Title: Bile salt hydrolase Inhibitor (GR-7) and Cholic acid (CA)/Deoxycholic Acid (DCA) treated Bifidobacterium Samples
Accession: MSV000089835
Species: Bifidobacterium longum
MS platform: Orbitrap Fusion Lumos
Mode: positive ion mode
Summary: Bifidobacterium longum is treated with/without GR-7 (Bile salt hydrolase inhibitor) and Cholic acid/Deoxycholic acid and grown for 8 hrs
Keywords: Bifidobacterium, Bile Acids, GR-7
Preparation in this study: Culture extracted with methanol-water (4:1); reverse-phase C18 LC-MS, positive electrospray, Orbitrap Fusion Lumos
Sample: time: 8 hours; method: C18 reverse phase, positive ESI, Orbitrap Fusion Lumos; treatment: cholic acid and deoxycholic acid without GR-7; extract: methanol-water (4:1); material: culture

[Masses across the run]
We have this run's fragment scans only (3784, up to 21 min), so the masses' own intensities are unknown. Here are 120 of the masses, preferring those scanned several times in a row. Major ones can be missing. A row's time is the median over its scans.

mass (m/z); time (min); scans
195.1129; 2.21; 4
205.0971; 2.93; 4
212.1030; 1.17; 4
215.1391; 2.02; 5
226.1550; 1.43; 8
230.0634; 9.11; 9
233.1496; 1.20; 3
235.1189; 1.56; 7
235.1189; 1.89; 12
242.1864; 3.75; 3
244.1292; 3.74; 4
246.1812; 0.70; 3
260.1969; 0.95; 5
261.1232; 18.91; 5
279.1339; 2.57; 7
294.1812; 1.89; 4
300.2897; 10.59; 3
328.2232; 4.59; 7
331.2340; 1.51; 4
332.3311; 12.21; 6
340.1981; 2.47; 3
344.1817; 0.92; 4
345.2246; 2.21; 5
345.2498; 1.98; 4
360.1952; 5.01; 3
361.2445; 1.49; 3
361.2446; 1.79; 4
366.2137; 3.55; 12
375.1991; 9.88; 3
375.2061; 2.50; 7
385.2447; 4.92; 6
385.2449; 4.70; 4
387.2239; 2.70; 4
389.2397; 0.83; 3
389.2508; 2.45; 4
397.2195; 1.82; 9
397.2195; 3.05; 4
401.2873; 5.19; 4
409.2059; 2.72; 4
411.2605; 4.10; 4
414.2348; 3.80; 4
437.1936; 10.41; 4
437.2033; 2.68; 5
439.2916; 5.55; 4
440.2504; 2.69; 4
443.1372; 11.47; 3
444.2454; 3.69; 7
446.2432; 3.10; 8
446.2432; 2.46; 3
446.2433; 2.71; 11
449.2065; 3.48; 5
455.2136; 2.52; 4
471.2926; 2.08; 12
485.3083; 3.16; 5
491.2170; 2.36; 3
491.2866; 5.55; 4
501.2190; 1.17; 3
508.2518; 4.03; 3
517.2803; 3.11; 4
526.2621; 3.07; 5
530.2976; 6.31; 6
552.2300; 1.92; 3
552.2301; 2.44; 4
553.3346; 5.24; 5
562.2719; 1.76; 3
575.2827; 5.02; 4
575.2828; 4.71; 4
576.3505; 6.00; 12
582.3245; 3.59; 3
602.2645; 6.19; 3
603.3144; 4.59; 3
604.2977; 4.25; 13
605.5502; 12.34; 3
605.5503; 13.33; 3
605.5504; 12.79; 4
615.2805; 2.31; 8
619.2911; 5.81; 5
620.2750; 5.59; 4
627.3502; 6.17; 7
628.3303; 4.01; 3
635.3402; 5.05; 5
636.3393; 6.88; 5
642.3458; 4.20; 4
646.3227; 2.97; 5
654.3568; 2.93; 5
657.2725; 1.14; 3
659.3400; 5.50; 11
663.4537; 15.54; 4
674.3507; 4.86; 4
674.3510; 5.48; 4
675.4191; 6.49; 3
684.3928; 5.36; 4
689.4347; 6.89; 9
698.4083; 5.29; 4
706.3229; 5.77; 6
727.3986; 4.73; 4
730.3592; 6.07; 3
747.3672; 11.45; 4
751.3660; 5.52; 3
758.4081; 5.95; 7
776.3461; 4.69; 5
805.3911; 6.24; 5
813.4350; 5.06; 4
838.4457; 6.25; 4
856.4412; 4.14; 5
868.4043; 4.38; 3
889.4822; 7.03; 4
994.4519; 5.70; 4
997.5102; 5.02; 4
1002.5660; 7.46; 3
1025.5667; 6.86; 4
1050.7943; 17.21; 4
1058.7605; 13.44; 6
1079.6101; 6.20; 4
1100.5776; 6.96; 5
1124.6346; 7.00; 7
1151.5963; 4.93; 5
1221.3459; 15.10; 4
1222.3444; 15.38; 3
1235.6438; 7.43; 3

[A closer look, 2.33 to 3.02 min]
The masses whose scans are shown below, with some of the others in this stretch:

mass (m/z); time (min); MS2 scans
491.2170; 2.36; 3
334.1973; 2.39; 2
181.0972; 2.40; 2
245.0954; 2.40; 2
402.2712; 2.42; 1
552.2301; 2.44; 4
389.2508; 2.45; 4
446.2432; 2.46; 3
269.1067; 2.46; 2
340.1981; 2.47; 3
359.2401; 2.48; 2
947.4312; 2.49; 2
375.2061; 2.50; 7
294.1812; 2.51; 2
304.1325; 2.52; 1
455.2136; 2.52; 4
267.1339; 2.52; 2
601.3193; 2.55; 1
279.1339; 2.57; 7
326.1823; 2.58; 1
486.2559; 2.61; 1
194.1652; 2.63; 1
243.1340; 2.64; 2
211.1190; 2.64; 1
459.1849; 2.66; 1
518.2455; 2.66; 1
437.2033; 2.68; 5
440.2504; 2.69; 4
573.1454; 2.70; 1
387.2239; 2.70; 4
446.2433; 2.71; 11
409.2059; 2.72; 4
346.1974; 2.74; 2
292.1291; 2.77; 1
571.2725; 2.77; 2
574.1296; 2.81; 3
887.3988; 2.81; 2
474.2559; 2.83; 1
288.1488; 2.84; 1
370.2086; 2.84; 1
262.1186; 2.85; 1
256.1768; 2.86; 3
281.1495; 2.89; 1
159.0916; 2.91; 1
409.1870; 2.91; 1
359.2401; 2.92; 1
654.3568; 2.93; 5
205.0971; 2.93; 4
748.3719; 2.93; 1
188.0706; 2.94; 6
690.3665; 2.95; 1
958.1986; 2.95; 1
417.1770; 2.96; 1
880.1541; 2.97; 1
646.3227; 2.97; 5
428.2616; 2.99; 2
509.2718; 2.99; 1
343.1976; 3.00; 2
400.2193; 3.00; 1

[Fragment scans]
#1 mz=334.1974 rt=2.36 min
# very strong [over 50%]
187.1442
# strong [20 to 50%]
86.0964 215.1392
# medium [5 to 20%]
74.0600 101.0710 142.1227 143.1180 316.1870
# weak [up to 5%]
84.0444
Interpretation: Ion C14H28N3O6+, likely [M+H]+ of C14H27N3O6; structure open. (p = 1.00). Likely class: Polypeptides.
Fragment ions: 316.1870 = C14H26N3O5+ (H2O lost); 215.1392 = C10H19N2O3+; 187.1442 = C9H19N2O2+; 143.1180 = C7H15N2O+; 142.1227 = C8H16NO+; 101.0710 = C4H9N2O+; 86.0964 = C5H12N+; 74.0600 = C3H8NO+
Ranked candidates for C14H27N3O6 [M+H]+: Thr-Leu-Thr, CC(C)CC(NC(=O)C(N)C(C)O)C(=O)NC(C(=O)O)C(C)O (0.19); Thr-Ile-Thr, CCC(C)C(NC(=O)C(N)C(C)O)C(=O)NC(C(=O)O)C(C)O (0.11); none of these (0.70)

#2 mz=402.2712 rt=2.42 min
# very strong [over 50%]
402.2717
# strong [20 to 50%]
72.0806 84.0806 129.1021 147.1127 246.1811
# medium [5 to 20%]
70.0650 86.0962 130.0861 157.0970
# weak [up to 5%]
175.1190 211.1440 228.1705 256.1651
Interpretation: Ion C18H36N5O5+, likely [M+H]+ of C18H35N5O5; structure open. (p = 0.95).
Fragment ions: 402.2717 = C18H36N5O5+ (precursor); 256.1651 = C12H22N3O3+; 246.1811 = C11H24N3O3+; 228.1705 = C11H22N3O2+; 211.1440 = C11H19N2O2+; 175.1190 = C6H15N4O2+; 157.0970 = C7H13N2O2+; 147.1127 = C6H15N2O2+; 130.0861 = C6H12NO2+; 129.1021 = C6H13N2O+; 86.0962 = C5H12N+; 84.0806 = C5H10N+; 72.0806 = C4H10N+; 70.0650 = C4H8N+

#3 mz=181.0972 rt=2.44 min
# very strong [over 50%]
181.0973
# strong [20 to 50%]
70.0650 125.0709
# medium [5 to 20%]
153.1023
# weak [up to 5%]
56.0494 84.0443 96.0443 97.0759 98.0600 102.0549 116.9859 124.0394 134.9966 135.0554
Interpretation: Ion formula C9H13N2O2+; adduct and structure open. (p = 0.99).
Fragment ions: 181.0973 = C9H13N2O2+ (precursor); 153.1023 = C8H13N2O+ (CO lost); 135.0554 = C7H7N2O+ (C2H6O lost); 125.0709 = C6H9N2O+ (C3H4O lost); 102.0549 = C4H8NO2+ (C5H5N lost); 98.0600 = C5H8NO+ (C4H5NO lost); 97.0759 = C5H9N2+ (C4H4O2 lost); 96.0443 = C5H6NO+ (C4H7NO lost); 84.0443 = C4H6NO+ (C5H7NO lost); 70.0650 = C4H8N+; 56.0494 = C3H6N+

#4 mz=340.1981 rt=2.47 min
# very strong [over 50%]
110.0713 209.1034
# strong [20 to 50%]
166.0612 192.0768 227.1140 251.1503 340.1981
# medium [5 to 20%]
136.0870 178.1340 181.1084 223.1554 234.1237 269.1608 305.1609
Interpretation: Ion C15H26N5O4+, likely [M+H]+ of C15H25N5O4; structure open. (p = 0.96). Likely class: Polypeptides.
Fragment ions: 340.1981 = C15H26N5O4+ (precursor); 305.1609 = C15H21N4O3+ (H2O + NH3 lost); 269.1608 = C12H21N4O3+ (C3H5NO lost); 251.1503 = C12H19N4O2+ (C3H7NO2 lost); 234.1237 = C12H16N3O2+; 227.1140 = C9H15N4O3+; 223.1554 = C11H19N4O+; 209.1034 = C9H13N4O2+; 192.0768 = C9H10N3O2+; 181.1084 = C8H13N4O+; 178.1340 = C10H16N3+; 166.0612 = C7H8N3O2+; 136.0870 = C7H10N3+; 110.0713 = C5H8N3+
Ranked candidates for C15H25N5O4 [M+H]+: CCC(C)C(NC(=O)C(Cc1cnc[nH]1)NC(=O)C(C)N)C(=O)O (0.14); CC(C)CC(NC(=O)C(Cc1cnc[nH]1)NC(=O)C(C)N)C(=O)O (0.13); none of these (0.73)

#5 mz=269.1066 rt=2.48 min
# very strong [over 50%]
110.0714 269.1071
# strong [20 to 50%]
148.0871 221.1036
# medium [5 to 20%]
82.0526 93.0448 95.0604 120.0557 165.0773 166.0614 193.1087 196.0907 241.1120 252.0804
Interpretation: Ion C11H17N4O2S+, likely [M+H]+ of C11H16N4O2S; structure open. (p = 0.97). Likely class: Carboxylic acids and derivatives.
Fragment ions: 269.1071 = C11H17N4O2S+ (precursor); 252.0804 = C11H14N3O2S+ (NH3 lost); 241.1120 = C10H17N4OS+ (CO lost); 221.1036 = C10H13N4O2+ (CH4S lost); 196.0907 = C9H14N3S+ (C2H3NO2 lost); 193.1087 = C9H13N4O+ (C2H4OS lost); 166.0614 = C7H8N3O2+; 165.0773 = C7H9N4O+; 148.0871 = C8H10N3+; 120.0557 = C6H6N3+; 110.0714 = C5H8N3+; 95.0604 = C5H7N2+; 93.0448 = C5H5N2+
Ranked candidates for C11H16N4O2S [M+H]+: CSCCC1NC(=O)C(Cc2cnc[nH]2)NC1=O (in silico) (0.17); none of these (0.83)

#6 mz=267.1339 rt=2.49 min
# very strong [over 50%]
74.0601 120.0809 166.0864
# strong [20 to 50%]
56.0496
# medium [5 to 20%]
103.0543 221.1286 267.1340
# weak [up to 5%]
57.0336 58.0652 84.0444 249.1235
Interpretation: C13H18N2O4, seen as [M+H]+. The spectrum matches H-Thr-Phe-OH, CC(O)C(N)C(=O)NC(Cc1ccccc1)C(=O)O (MSI level 2). Regioisomers cannot be ruled out by MS2. (Organic acids and derivatives / Carboxylic acids and derivatives).
Fragment ions: 267.1340 = C13H19N2O4+ (precursor); 249.1235 = C13H17N2O3+ (H2O lost); 221.1286 = C12H17N2O2+ (CH2O2 lost); 166.0864 = C9H12NO2+ (piece *NC(Cc1ccccc1)C(=O)O); 120.0809 = C8H10N+ phenylalanine immonium; 84.0444 = C4H6NO+; 74.0601 = C3H8NO+; 58.0652 = C3H8N+; 57.0336 = C3H5O+; 56.0496 = C3H6N+

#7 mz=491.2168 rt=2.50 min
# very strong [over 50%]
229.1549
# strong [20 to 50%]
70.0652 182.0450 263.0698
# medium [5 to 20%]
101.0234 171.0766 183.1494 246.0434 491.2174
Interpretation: Ion formula C20H35N4O8S+; adduct and structure open. (p = 1.00).
Fragment ions: 491.2174 = C20H35N4O8S+ (precursor); 246.0434 = C9H12NO5S+; 229.1549 = C11H21N2O3+; 183.1494 = C10H19N2O+; 182.0450 = C8H8NO4+; 171.0766 = C7H11N2O3+; 101.0234 = C4H5O3+; 70.0652 = C4H8N+

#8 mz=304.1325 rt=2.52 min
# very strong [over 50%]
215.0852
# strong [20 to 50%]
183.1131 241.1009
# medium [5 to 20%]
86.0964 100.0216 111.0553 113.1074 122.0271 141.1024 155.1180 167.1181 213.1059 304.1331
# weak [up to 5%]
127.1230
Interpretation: Ion C12H22N3O4S+, likely [M+H]+ of C12H21N3O4S; structure open. (p = 0.83).
Fragment ions: 304.1331 = C12H22N3O4S+ (precursor); 241.1009 = C11H17N2O2S+ (CH5NO2 lost); 215.0852 = C9H15N2O2S+ (C3H7NO2 lost); 213.1059 = C10H17N2OS+ (C2H5NO3 lost); 183.1131 = C9H15N2O2+; 167.1181 = C9H15N2O+; 155.1180 = C8H15N2O+; 141.1024 = C7H13N2O+; 127.1230 = C7H15N2+; 122.0271 = C3H8NO2S+; 113.1074 = C6H13N2+; 111.0553 = C5H7N2O+; 100.0216 = C4H6NS+; 86.0964 = C5H12N+
Ranked candidates for C12H21N3O4S [M+H]+: CC(C)CC1NC(=O)C(CSCC(N)C(=O)O)NC1=O (in silico) (0.11); none of these (0.89)

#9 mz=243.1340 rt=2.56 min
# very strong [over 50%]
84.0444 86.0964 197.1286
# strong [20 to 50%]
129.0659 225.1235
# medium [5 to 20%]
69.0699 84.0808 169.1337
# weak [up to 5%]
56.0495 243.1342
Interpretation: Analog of Pyroglutamylvaline (CC(C)C(NC(=O)C1CCC(=O)N1)C(=O)O); mass difference +14.0157, +CH2. Ion C11H19N2O4+, neutral C11H18N2O4. Treat the relationship as a lead only.
Fragment ions: 243.1342 = C11H19N2O4+ (precursor); 225.1235 = C11H17N2O3+ (H2O lost); 197.1286 = C10H17N2O2+ (CH2O2 lost); 169.1337 = C9H17N2O+ (C2H2O3 lost); 129.0659 = C5H9N2O2+; 86.0964 = C5H12N+; 84.0808 = C5H10N+; 84.0444 = C4H6NO+; 69.0699 = C5H9+; 56.0495 = C3H6N+

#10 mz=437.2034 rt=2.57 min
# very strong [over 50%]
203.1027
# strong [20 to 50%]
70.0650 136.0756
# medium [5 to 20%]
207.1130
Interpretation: Ion C20H29N4O7+, likely [M+H]+ of C20H28N4O7; structure open. (p = 0.99). Likely class: Polypeptides.
Fragment ions: 207.1130 = C11H15N2O2+; 203.1027 = C8H15N2O4+; 136.0756 = C8H10NO+; 70.0650 = C4H8N+
Ranked candidates for C20H28N4O7 [M+H]+: CC(NC(=O)C(N)Cc1ccc(O)cc1)C(=O)N1CCCC1C(=O)NC(CO)C(=O)O (in silico) (0.10); CC(N)C(=O)NC(Cc1ccc(O)cc1)C(=O)N1CCCC1C(=O)NC(CO)C(=O)O (in silico) (0.06); none of these (0.84)

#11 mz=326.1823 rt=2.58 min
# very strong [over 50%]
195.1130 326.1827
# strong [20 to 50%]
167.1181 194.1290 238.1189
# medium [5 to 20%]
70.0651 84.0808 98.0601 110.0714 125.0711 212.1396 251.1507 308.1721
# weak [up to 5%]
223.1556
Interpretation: Ion C14H24N5O4+, likely [M+H]+ of C14H23N5O4; structure open. (p = 0.84). Likely class: Carboxylic acids and derivatives.
Fragment ions: 326.1827 = C14H24N5O4+ (precursor); 308.1721 = C14H22N5O3+ (H2O lost); 251.1507 = C12H19N4O2+ (C2H5NO2 lost); 238.1189 = C11H16N3O3+ (C3H8N2O lost); 223.1556 = C11H19N4O+; 212.1396 = C10H18N3O2+; 195.1130 = C10H15N2O2+; 194.1290 = C10H16N3O+; 167.1181 = C9H15N2O+; 125.0711 = C6H9N2O+; 110.0714 = C5H8N3+; 98.0601 = C5H8NO+; 84.0808 = C5H10N+; 70.0651 = C4H8N+

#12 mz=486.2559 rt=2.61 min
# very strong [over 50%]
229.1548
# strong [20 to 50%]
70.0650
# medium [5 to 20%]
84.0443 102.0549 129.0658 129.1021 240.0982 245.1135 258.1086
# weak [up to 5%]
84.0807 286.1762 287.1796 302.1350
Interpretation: Ion C21H36N5O8+, likely [M+H]+ of C21H35N5O8; structure open. (p = 0.94).
Fragment ions: 258.1086 = C10H16N3O5+; 245.1135 = C10H17N2O5+; 240.0982 = C10H14N3O4+; 229.1548 = C11H21N2O3+; 129.1021 = C6H13N2O+; 129.0658 = C5H9N2O2+; 102.0549 = C4H8NO2+; 84.0443 = C4H6NO+; 70.0650 = C4H8N+
Ranked candidates for C21H35N5O8 [M+H]+: CCC(C)C(NC(=O)C1CCCN1C(=O)C(CCC(N)=O)NC(=O)C(N)CCC(=O)O)C(=O)O (in silico) (0.05); CC(C)CC(NC(=O)C1CCCN1C(=O)C(CCC(N)=O)NC(=O)C(N)CCC(=O)O)C(=O)O (in silico) (0.05); none of these (0.90)

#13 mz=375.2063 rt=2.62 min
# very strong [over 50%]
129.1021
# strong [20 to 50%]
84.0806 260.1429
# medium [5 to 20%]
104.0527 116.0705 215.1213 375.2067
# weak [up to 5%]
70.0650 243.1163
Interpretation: Ion C16H31N4O4S+, likely [M+H]+ of C16H30N4O4S; structure open. (p = 1.00). Likely class: Carboxylic acids and derivatives.
Fragment ions: 375.2067 = C16H31N4O4S+ (precursor); 260.1429 = C11H22N3O2S+; 215.1213 = C10H19N2OS+; 129.1021 = C6H13N2O+; 116.0705 = C5H10NO2+; 104.0527 = C4H10NS+; 84.0806 = C5H10N+; 70.0650 = C4H8N+
Ranked candidates for C16H30N4O4S [M+H]+: Met-Lys-Pro, CSCCC(N)C(=O)NC(CCCCN)C(=O)N1CCCC1C(=O)O (0.47); Lys-Met-Pro, CSCCC(NC(=O)C(N)CCCCN)C(=O)N1CCCC1C(=O)O (0.04); none of these (0.49)

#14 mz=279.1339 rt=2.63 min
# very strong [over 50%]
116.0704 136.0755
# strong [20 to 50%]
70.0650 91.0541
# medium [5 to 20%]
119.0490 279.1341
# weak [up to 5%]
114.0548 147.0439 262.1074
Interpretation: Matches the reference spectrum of tyrosyl-proline. Formula C14H18N2O4, ion [M+H]+, structure NC(Cc1ccc(O)cc1)C(=O)N1CCCC1C(=O)O.
Fragment ions: 279.1341 = C14H19N2O4+ (precursor); 262.1074 = C14H16NO4+ (NH3 lost); 147.0439 = C9H7O2+; 136.0755 = C8H10NO+ tyrosine immonium; 119.0490 = C8H7O+; 116.0704 = C5H10NO2+ (piece *N1CCCC1C(=O)O); 114.0548 = C5H8NO2+ (piece *N1CCCC1C(=O)O); 91.0541 = C7H7+ benzyl/tropylium; 70.0650 = C4H8N+ pyrrolinium (proline/pyrrolidine immonium)

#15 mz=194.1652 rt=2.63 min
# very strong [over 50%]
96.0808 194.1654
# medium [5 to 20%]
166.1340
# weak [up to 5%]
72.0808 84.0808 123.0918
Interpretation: Ion formula C11H20N3+; adduct and structure open. (p = 0.98).
Fragment ions: 194.1654 = C11H20N3+ (precursor); 166.1340 = C9H16N3+ (C2H4 lost); 123.0918 = C7H11N2+ (C4H9N lost); 96.0808 = C6H10N+ (C5H10N2 lost); 84.0808 = C5H10N+; 72.0808 = C4H10N+

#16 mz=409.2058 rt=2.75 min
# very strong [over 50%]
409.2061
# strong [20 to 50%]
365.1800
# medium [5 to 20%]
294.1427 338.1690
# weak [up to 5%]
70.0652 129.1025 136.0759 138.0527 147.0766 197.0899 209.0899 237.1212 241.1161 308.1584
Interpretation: Ion C17H30N4NaO6+, likely [M+Na]+ of C17H30N4O6; structure open. (p = 0.88).
Fragment ions: 409.2061 = C17H30N4NaO6+ (precursor); 365.1800 = C15H26N4NaO5+ (C2H4O lost); 338.1690 = C14H25N3NaO5+ (C3H5NO lost); 308.1584 = C13H23N3NaO4+; 294.1427 = C12H21N3NaO4+; 241.1161 = C9H18N2NaO4+; 237.1212 = C10H18N2NaO3+; 209.0899 = C8H14N2NaO3+; 197.0899 = C7H14N2NaO3+; 147.0766 = C5H11N2O3+; 138.0527 = C5H9NNaO2+; 136.0759 = C8H10NO+; 129.1025 = C6H13N2O+; 70.0652 = C4H8N+
Ranked candidates for C17H30N4O6 [M+Na]+: CC(NC(=O)C1CCCN1C(=O)C(NC(=O)C(N)C(C)O)C(C)C)C(=O)O (in silico) (0.19); CC(C)C(NC(=O)C(N)C(C)O)C(=O)N1CCCC1C(=O)N(C)CC(=O)O (0.08); none of these (0.73)

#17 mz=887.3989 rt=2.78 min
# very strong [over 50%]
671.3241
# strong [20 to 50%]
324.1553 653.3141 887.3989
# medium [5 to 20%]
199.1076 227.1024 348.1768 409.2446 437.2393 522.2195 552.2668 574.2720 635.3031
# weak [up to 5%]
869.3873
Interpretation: Ion C37H59N8O17+, likely [M+H]+ of C37H58N8O17; structure open. (p = 0.72).
Fragment ions: 887.3989 = C37H59N8O17+ (precursor); 869.3873 = C37H57N8O16+ (H2O lost); 653.3141 = C29H45N6O11+; 574.2720 = C24H40N5O11+; 552.2668 = C25H38N5O9+; 522.2195 = C23H32N5O9+; 324.1553 = C15H22N3O5+; 227.1024 = C10H15N2O4+; 199.1076 = C9H15N2O3+

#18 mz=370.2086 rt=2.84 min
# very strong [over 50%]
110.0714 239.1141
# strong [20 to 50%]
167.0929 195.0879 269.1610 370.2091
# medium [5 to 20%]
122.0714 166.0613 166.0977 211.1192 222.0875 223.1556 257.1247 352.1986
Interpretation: [M+H]+ of C16H27N5O5; a weak lead is CCC(C)C(NC(=O)C(Cc1cnc[nH]1)NC(=O)C(N)C(C)O)C(=O)O or something close to it. (p = 0.51). Likely class: Polypeptides.
Fragment ions: 370.2091 = C16H28N5O5+ (precursor); 352.1986 = C16H26N5O4+ (H2O lost); 269.1610 = C12H21N4O3+; 257.1247 = C10H17N4O4+; 239.1141 = C10H15N4O3+; 223.1556 = C11H19N4O+; 222.0875 = C10H12N3O3+; 211.1192 = C9H15N4O2+; 195.0879 = C8H11N4O2+; 167.0929 = C7H11N4O+; 166.0977 = C8H12N3O+; 166.0613 = C7H8N3O2+; 122.0714 = C6H8N3+; 110.0714 = C5H8N3+

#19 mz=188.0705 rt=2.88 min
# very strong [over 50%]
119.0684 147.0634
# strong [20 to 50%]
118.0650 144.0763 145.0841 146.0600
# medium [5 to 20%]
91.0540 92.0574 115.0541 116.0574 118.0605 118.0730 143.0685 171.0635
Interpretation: Ion formula C11H10NO2+; adduct and structure open. Some main peaks are unassigned, so the spectrum may be mixed.

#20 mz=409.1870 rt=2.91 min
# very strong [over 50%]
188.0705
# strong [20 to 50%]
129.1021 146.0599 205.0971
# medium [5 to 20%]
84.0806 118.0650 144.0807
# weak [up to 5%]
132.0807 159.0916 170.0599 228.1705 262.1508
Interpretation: Ion formula C22H25N4O4+; adduct and structure open. (p = 1.00). Likely class: Indoles and derivatives.
Fragment ions: 205.0971 = C11H13N2O2+; 188.0705 = C11H10NO2+; 159.0916 = C10H11N2+; 146.0599 = C9H8NO+; 144.0807 = C10H10N+; 129.1021 = C6H13N2O+; 118.0650 = C8H8N+; 84.0806 = C5H10N+

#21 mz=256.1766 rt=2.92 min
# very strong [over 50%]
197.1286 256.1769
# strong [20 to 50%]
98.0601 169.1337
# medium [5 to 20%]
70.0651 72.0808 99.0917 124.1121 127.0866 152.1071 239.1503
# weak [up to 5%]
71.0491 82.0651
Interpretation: Ion C11H22N5O2+, likely [M+H]+ of C11H21N5O2; structure open. (p = 0.99). Likely class: Carboxylic acids and derivatives.
Fragment ions: 256.1769 = C11H22N5O2+ (precursor); 239.1503 = C11H19N4O2+ (NH3 lost); 197.1286 = C10H17N2O2+ (CH5N3 lost); 169.1337 = C9H17N2O+ (C2H5N3O lost); 152.1071 = C9H14NO+; 127.0866 = C6H11N2O+; 124.1121 = C8H14N+; 99.0917 = C5H11N2+; 98.0601 = C5H8NO+; 72.0808 = C4H10N+; 70.0651 = C4H8N+
Ranked candidates for C11H21N5O2 [M+H]+: CC(C)C1NC(=O)C(CCCNC(=N)N)NC1=O (in silico) (0.20); none of these (0.80)

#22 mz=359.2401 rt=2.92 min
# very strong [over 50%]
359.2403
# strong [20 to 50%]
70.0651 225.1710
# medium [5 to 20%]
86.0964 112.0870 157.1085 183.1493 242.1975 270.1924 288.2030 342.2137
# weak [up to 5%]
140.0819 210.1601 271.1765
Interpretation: Ion C15H31N6O4+, likely [M+H]+ of C15H30N6O4; structure open. (p = 0.96). Likely class: Polypeptides.
Fragment ions: 359.2403 = C15H31N6O4+ (precursor); 342.2137 = C15H28N5O4+ (NH3 lost); 288.2030 = C12H26N5O3+ (C3H5NO lost); 271.1765 = C12H23N4O3+ (C3H8N2O lost); 270.1924 = C12H24N5O2+ (C3H7NO2 lost); 242.1975 = C11H24N5O+; 225.1710 = C11H21N4O+; 210.1601 = C11H20N3O+; 183.1493 = C10H19N2O+; 157.1085 = C6H13N4O+; 140.0819 = C6H10N3O+; 112.0870 = C5H10N3+; 86.0964 = C5H12N+; 70.0651 = C4H8N+
Ranked candidates for C15H30N6O4 [M+H]+: Arg-Leu-Ala, CC(C)CC(NC(=O)C(N)CCCN=C(N)N)C(=O)NC(C)C(=O)O (0.16); Arg-Ile-Ala, CCC(C)C(NC(=O)C(N)CCCN=C(N)N)C(=O)NC(C)C(=O)O (0.09); none of these (0.75)

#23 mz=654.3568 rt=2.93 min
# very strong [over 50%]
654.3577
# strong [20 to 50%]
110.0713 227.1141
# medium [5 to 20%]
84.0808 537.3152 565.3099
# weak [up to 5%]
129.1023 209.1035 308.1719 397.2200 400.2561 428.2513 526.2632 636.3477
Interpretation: Ion C28H48N9O9+, likely [M+H]+ of C28H47N9O9; structure open. (p = 0.99). Likely class: Polypeptides.
Fragment ions: 654.3577 = C28H48N9O9+ (precursor); 428.2513 = C20H30N9O2+; 308.1719 = C14H22N5O3+; 227.1141 = C9H15N4O3+; 209.1035 = C9H13N4O2+; 129.1023 = C6H13N2O+; 110.0713 = C5H8N3+; 84.0808 = C5H10N+

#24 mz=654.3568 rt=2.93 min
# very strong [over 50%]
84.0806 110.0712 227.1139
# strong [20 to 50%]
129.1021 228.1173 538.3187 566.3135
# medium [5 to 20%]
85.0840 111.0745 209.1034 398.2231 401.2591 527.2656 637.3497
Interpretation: Ion C28H48N9O9+, likely [M+H]+ of C28H47N9O9; structure open. (p = 0.98). Likely class: Polypeptides.
Fragment ions: 538.3187 = C21H44N7O9+; 227.1139 = C9H15N4O3+; 209.1034 = C9H13N4O2+; 129.1021 = C6H13N2O+; 110.0712 = C5H8N3+; 84.0806 = C5H10N+

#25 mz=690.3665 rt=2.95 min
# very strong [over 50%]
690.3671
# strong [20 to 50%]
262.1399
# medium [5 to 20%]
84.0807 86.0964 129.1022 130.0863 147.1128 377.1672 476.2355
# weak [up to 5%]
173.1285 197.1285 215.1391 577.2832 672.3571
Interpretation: Ion C29H52N7O12+, likely [M+H]+ of C29H51N7O12; structure open. (p = 0.97).
Fragment ions: 690.3671 = C29H52N7O12+ (precursor); 672.3571 = C29H50N7O11+ (H2O lost); 577.2832 = C23H41N6O11+; 476.2355 = C19H34N5O9+; 377.1672 = C14H25N4O8+; 215.1391 = C10H19N2O3+; 197.1285 = C10H17N2O2+; 173.1285 = C8H17N2O2+; 147.1128 = C6H15N2O2+; 130.0863 = C6H12NO2+; 129.1022 = C6H13N2O+; 86.0964 = C5H12N+; 84.0807 = C5H10N+

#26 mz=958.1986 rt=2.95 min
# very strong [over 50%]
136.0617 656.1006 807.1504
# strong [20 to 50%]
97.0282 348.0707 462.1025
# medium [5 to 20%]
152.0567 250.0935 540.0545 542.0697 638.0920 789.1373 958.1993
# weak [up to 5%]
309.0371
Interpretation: [M+H]+ of C30H37N15O18P2; a weak lead is Nc1nc2c(ncn2C2OC(COP(=O)(O)OC3C(COP(=O)(O)OC4C(CO)OC(n5cnc6c(N)ncnc65)C4O)OC(n4cnc5c(=O)[nH]c(N)nc54)C3O)C(O)C2O)c(=O)[nH]1 or something close to it. (p = 0.52). Likely class: Purine nucleotides.
Fragment ions: 958.1993 = C30H38N15O18P2+ (precursor); 152.0567 = C5H6N5O+; 136.0617 = C5H6N5+; 97.0282 = C5H5O2+
Ranked candidates for C30H37N15O18P2 [M+H]+: Nc1nc2c(ncn2C2OC(COP(=O)(O)OC3C(COP(=O)(O)OC4C(CO)OC(n5cnc6c(N)ncnc65)C4O)OC(n4cnc5c(=O)[nH]c(N)nc54)C3O)C(O)C2O)c(=O)[nH]1 (0.16); Nc1nc2c(ncn2C2OC(CO)C(OP(=O)(O)OCC3OC(n4cnc5c(=O)[nH]c(N)nc54)C(O)C3OP(=O)(O)OCC3OC(n4cnc5c(N)ncnc54)C(O)C3O)C2O)c(=O)[nH]1 (0.15); Nc1nc2c(ncn2C2OC(COP(=O)(O)OC3C(COP(=O)(O)OC4C(CO)OC(n5cnc6c(=O)[nH]c(N)nc65)C4O)OC(n4cnc5c(N)ncnc54)C3O)C(O)C2O)c(=O)[nH]1 (0.06); none of these (0.63)

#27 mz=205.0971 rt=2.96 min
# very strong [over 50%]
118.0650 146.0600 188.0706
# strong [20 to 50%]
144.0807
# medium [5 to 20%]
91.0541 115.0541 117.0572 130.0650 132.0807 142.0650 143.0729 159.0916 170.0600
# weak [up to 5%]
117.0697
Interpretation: C11H12N2O2, seen as [M+H]+. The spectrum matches Tryptophan, c1ccc2c(CC(N)C(=O)O)c[nH]c2c1 (MSI level 2). Isomers are not excluded.
Fragment ions: 188.0706 = C11H10NO2+ (NH3 lost); 170.0600 = C11H8NO+ (H2O + NH3 lost); 159.0916 = C10H11N2+ tryptophan immonium; 146.0600 = C9H8NO+ (C2H5NO lost); 144.0807 = C10H10N+ (CH3NO2 lost); 143.0729 = C10H9N+•; 142.0650 = C10H8N+ (CH5NO2 lost); 132.0807 = C9H10N+ (piece *Cc1c[nH]c2ccccc12); 130.0650 = C9H8N+ indolylmethyl (quinolinium); 118.0650 = C8H8N+ (piece *c1c[nH]c2ccccc12); 117.0697 = C9H9+ (C2H4N2O2 lost); 115.0541 = C9H7+ (C2H6N2O2 lost); 91.0541 = C7H7+

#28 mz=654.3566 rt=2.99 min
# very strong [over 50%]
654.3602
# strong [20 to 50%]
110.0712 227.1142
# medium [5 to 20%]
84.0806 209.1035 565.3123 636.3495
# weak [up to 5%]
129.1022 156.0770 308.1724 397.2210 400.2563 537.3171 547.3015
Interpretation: Small ions: 156.0770 C6H10N3O2+, 129.1022 C6H13N2O+, 110.0712 C5H8N3+, 84.0806 C5H10N+. Commonly read as 110.0712 (histidine immonium), 84.0806 (lysine or pipecolate immonium), though other structures fit.

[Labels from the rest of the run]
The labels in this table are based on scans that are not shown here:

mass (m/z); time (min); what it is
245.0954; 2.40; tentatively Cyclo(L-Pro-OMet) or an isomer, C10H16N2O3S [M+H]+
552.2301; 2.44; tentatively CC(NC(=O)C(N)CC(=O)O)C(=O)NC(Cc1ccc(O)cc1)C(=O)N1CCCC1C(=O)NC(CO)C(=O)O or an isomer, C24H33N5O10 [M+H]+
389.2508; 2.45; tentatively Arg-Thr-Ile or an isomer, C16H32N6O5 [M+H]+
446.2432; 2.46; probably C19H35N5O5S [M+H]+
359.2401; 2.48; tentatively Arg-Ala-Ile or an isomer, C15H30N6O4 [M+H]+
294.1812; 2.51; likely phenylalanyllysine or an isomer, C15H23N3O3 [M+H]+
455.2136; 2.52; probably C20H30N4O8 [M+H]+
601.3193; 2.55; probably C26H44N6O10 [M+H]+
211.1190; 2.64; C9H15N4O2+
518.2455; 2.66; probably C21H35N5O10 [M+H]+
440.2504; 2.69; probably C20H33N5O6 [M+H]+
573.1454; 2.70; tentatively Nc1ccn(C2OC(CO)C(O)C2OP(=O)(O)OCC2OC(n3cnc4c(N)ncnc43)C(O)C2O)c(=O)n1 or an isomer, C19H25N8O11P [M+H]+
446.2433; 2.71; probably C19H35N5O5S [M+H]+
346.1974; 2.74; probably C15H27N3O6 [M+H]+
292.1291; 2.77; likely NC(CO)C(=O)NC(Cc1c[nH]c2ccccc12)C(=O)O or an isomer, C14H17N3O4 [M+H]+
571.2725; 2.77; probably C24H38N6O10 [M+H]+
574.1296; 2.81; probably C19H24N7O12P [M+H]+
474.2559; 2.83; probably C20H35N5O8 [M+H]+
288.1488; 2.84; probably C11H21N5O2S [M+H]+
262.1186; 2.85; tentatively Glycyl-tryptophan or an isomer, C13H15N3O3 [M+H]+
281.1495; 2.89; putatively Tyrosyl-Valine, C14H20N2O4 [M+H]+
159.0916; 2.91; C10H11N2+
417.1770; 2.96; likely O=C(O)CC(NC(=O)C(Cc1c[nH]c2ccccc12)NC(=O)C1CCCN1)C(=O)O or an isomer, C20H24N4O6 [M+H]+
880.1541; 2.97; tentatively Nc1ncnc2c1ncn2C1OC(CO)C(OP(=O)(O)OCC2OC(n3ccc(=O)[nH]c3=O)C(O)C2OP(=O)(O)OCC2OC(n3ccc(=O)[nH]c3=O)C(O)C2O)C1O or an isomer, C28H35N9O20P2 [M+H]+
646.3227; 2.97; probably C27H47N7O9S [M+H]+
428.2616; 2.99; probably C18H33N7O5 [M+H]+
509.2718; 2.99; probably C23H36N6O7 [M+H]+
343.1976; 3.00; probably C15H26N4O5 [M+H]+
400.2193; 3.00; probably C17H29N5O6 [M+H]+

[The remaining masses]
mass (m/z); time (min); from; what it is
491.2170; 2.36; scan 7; C20H35N4O8S+
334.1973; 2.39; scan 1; probably C14H27N3O6 [M+H]+
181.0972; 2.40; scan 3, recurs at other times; C9H13N2O2+ (perhaps background, or a peak's tail)
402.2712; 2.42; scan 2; probably C18H35N5O5 [M+H]+
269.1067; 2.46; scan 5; probably C11H16N4O2S [M+H]+
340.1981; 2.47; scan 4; probably C15H25N5O4 [M+H]+
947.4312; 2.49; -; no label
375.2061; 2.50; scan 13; probably C16H30N4O4S [M+H]+
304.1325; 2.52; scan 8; probably C12H21N3O4S [M+H]+
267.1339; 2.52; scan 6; putatively H-Thr-Phe-OH, C13H18N2O4 [M+H]+
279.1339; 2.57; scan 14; putatively tyrosyl-proline, C14H18N2O4 [M+H]+
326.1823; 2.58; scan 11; probably C14H23N5O4 [M+H]+
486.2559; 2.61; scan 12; probably C21H35N5O8 [M+H]+
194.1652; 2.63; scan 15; C11H20N3+
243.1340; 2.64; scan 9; C11H19N2O4+
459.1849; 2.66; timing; probably [M+Na]+ of the molecule that gives 437.2033 (C20H28N4O7)
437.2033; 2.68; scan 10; probably C20H28N4O7 [M+H]+
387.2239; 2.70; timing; probably [M+H]+ of the molecule that gives 409.2059 (C17H30N4O6)
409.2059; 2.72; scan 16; probably C17H30N4O6 [M+Na]+
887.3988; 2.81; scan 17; probably C37H58N8O17 [M+H]+
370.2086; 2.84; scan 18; tentatively CCC(C)C(NC(=O)C(Cc1cnc[nH]1)NC(=O)C(N)C(C)O)C(=O)O or an isomer, C16H27N5O5 [M+H]+
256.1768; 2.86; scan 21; probably C11H21N5O2 [M+H]+
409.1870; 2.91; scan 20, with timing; probably [2M+H]+ of the molecule that gives 205.0971 (putatively Tryptophan)
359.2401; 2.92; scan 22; probably C15H30N6O4 [M+H]+
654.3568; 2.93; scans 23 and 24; probably C28H47N9O9 [M+H]+
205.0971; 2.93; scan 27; putatively Tryptophan, C11H12N2O2 [M+H]+
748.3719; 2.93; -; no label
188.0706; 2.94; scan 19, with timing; probably [M+H-NH3]+ of the molecule that gives 205.0971 (putatively Tryptophan)
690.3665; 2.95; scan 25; probably C29H51N7O12 [M+H]+
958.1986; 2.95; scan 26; tentatively Nc1nc2c(ncn2C2OC(COP(=O)(O)OC3C(COP(=O)(O)OC4C(CO)OC(n5cnc6c(N)ncnc65)C4O)OC(n4cnc5c(=O)[nH]c(N)nc54)C3O)C(O)C2O)c(=O)[nH]1 or an isomer, C30H37N15O18P2 [M+H]+

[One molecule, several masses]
- At 2.68 min, 2 masses probably come from one molecule, C20H28N4O7: 437.2033 [M+H]+ and 459.1849 [M+Na]+.
- At 2.72 min, 2 masses probably come from one molecule, C17H30N4O6: 409.2059 [M+Na]+ and 387.2239 [M+H]+.
- At 2.93 min, 3 masses probably come from one molecule, putatively Tryptophan (C11H12N2O2): 205.0971 [M+H]+, 409.1870 [2M+H]+ and 188.0706 [M+H-NH3]+.